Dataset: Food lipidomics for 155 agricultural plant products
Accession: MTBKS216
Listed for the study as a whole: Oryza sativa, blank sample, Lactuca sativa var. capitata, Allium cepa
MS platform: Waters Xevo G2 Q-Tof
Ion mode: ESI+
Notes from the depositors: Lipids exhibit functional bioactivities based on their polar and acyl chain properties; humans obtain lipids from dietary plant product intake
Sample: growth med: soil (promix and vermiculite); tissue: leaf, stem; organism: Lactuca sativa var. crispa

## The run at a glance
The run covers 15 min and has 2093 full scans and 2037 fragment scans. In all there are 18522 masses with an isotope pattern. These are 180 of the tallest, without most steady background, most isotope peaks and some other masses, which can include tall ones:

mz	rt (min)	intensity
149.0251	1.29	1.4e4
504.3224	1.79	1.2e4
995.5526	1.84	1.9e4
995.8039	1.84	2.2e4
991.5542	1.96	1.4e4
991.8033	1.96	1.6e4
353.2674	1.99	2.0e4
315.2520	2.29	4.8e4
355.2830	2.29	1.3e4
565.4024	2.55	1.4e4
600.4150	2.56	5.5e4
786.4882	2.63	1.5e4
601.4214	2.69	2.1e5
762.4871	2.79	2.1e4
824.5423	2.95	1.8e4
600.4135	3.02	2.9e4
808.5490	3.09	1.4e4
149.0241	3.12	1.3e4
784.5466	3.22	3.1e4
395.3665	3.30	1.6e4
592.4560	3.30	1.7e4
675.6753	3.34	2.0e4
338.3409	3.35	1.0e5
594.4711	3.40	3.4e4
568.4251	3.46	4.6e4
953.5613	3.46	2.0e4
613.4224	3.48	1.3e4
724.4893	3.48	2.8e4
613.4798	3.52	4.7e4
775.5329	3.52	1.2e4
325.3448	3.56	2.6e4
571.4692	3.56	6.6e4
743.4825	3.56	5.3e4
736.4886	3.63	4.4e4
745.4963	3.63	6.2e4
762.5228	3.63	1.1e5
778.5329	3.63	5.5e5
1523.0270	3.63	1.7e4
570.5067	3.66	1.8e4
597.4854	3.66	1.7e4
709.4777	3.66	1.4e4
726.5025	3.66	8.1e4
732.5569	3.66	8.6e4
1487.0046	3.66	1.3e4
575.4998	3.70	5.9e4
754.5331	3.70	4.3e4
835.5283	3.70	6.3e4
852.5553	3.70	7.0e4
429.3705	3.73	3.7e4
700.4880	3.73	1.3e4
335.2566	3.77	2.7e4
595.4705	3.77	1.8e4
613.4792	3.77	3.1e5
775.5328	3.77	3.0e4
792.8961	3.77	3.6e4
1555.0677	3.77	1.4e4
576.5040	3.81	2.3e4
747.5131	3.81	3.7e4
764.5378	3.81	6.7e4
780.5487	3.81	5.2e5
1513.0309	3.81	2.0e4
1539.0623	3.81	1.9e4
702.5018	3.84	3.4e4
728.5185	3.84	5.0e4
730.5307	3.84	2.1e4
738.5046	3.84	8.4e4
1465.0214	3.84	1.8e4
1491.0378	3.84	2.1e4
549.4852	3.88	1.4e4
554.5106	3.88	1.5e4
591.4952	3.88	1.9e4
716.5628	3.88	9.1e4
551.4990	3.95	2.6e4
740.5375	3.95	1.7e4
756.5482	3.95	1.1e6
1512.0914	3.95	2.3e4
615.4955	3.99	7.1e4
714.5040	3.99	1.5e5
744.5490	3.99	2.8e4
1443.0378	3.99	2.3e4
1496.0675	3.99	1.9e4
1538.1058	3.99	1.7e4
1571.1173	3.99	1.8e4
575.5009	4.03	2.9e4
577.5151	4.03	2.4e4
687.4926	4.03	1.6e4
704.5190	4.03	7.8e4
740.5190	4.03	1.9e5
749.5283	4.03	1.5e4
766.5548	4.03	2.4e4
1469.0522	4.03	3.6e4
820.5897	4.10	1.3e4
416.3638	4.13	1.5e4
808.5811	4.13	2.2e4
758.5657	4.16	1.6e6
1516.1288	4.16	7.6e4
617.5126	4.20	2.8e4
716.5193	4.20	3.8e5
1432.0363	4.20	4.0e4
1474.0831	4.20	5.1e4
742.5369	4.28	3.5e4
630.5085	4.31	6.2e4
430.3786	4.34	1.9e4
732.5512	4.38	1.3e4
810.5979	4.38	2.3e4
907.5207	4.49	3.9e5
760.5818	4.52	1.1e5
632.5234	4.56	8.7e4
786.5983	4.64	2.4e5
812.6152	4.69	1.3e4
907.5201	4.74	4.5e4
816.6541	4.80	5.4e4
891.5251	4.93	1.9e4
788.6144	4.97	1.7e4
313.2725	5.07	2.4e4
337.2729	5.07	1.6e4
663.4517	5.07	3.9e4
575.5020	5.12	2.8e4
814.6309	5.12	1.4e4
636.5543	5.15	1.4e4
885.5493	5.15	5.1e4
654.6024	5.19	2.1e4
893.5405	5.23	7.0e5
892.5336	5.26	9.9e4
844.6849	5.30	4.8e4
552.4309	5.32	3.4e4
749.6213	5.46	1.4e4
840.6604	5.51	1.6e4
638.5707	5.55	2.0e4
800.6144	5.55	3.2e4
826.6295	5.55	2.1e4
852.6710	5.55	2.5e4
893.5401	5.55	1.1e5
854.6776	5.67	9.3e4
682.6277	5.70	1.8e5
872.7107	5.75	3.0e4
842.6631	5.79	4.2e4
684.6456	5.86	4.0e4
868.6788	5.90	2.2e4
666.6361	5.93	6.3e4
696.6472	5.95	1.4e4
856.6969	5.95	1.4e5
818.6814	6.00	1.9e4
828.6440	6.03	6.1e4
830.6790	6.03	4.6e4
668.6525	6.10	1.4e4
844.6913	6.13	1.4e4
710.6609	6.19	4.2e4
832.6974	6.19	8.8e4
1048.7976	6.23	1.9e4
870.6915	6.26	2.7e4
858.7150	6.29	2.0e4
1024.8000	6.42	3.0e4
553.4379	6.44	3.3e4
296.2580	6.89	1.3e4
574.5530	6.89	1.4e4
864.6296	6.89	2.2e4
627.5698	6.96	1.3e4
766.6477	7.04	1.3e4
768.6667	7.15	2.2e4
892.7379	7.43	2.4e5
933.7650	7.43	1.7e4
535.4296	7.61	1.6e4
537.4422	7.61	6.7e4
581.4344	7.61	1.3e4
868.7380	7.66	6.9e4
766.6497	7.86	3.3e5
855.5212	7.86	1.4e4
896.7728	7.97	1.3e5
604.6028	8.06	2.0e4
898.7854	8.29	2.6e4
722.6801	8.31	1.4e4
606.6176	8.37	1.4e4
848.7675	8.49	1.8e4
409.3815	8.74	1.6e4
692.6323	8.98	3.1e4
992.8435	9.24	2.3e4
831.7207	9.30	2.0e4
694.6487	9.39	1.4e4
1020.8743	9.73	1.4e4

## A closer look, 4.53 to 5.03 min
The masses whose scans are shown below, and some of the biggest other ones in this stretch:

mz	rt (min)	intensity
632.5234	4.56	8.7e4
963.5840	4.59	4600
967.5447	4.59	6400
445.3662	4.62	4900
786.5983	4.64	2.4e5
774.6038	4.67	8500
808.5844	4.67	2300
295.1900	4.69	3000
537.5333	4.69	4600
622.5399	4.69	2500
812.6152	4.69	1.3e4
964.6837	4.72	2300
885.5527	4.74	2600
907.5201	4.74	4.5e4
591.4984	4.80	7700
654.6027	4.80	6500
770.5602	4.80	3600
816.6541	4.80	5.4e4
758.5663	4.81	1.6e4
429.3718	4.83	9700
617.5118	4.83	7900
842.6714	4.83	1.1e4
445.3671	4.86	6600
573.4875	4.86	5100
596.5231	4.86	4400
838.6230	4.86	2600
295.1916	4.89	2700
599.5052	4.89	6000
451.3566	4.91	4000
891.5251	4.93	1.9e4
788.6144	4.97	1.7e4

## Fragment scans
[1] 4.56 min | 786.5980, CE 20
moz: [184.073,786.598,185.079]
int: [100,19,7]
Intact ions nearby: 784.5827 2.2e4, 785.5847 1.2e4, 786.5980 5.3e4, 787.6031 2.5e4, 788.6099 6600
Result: The ion is C44H85NO8P+. This scan alone may not settle the call. Estimated probability 0.98.

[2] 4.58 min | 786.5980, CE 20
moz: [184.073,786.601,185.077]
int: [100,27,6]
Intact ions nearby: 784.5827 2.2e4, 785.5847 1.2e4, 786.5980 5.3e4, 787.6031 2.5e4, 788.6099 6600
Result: The ion is C44H85NO8P+. This scan alone may not settle the call. Estimated probability 0.98.

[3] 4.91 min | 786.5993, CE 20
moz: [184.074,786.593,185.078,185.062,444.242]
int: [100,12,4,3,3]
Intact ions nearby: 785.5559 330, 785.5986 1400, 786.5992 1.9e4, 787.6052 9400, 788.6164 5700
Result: PC 36:2, C44H84NO8P, [M+H]+; phosphatidylcholine by its class-specific fragments.

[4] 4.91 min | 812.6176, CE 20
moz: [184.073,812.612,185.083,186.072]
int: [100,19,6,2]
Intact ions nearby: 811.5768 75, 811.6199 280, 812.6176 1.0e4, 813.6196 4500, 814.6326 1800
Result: Lipid: PC 38:3 (C46H86NO8P, [M+H]+).

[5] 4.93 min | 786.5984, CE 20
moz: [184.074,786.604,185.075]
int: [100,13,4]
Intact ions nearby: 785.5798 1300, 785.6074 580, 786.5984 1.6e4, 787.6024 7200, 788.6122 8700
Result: The ion is C44H85NO8P+. Estimated probability 1.00. Class: Glycerophospholipids.

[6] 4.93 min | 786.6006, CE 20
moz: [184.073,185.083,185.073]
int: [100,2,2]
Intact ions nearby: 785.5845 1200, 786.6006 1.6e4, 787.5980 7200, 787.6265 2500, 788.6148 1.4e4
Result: The ion is C44H85NO8P+. Estimated probability 1.00.

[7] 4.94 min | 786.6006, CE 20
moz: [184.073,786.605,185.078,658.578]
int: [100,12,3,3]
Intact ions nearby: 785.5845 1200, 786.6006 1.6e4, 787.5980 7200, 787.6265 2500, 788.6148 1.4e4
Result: The ion is C44H85NO8P+. Estimated probability 0.99.

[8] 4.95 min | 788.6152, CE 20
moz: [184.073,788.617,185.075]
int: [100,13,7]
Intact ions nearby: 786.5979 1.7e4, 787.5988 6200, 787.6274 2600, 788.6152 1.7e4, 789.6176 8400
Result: PC 36:1, C44H86NO8P, [M+H]+; phosphatidylcholine by its class-specific fragments.

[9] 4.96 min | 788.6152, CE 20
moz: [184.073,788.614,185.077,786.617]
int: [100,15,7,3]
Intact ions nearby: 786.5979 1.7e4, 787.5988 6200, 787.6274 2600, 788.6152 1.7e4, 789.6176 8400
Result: Likely formula C44H86NO8P ([M+H]+, ion C44H87NO8P+). Estimated probability 0.99. Class: Glycerophospholipids.

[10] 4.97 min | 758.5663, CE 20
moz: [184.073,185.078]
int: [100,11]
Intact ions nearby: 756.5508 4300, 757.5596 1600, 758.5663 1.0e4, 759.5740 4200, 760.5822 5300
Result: Likely formula C42H80NO8P ([M+H]+, ion C42H81NO8P+). Estimated probability 0.92.

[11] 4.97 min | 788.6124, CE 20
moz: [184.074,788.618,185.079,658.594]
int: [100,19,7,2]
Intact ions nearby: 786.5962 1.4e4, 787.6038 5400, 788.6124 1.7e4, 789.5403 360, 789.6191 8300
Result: PC 36:1, C44H86NO8P, [M+H]+; phosphatidylcholine by its class-specific fragments.

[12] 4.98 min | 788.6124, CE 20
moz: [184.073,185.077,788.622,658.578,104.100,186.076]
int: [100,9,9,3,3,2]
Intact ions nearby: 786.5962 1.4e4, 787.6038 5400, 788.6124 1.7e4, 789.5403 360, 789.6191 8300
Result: phosphatidylcholine; PC 36:1; C44H86NO8P; [M+H]+.

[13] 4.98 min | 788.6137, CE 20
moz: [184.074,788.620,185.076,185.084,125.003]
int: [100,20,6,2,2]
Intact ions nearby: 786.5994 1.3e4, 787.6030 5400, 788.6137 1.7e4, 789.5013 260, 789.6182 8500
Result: [M+H]+ of PC 36:1, C44H86NO8P (rule-based lipid annotation). Only the total of carbons and double bonds is known.

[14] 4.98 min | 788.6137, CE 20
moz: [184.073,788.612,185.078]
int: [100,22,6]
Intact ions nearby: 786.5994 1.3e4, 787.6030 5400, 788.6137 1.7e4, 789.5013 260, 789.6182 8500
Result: Fragments are those of a phosphatidylcholine. Mass fits PC 36:1, C44H86NO8P, as [M+H]+.

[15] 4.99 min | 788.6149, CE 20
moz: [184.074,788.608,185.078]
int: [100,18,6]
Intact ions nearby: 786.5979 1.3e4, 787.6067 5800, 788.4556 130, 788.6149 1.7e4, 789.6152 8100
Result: [M+H]+ of PC 36:1, C44H86NO8P (rule-based lipid annotation). Sum composition; the individual chains are not resolved.

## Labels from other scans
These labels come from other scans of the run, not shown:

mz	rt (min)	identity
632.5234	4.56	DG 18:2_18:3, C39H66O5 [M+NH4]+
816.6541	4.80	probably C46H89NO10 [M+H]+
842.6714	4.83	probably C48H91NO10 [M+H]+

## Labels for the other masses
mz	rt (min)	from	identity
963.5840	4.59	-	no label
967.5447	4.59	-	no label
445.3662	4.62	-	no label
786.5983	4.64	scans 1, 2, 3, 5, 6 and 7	PC 36:2, C44H84NO8P [M+H]+
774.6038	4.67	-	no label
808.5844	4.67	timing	probably [M+Na]+ of the molecule that gives 786.5983 (PC 36:2)
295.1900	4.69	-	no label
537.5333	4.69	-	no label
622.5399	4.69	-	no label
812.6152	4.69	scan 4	PC 38:3, C46H86NO8P [M+H]+
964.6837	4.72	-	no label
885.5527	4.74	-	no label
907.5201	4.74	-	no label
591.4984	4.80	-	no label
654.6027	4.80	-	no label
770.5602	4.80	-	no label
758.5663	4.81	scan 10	probably C42H80NO8P [M+H]+
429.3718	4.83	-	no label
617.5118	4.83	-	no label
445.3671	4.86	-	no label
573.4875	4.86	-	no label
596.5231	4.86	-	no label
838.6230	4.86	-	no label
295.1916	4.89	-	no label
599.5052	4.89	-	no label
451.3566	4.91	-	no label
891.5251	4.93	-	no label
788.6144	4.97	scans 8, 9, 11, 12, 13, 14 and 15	PC 36:1, C44H86NO8P [M+H]+

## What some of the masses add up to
- At 4.64 min, 2 masses probably come from one molecule, PC 36:2 (C44H84NO8P): 786.5983 [M+H]+ and 808.5844 [M+Na]+.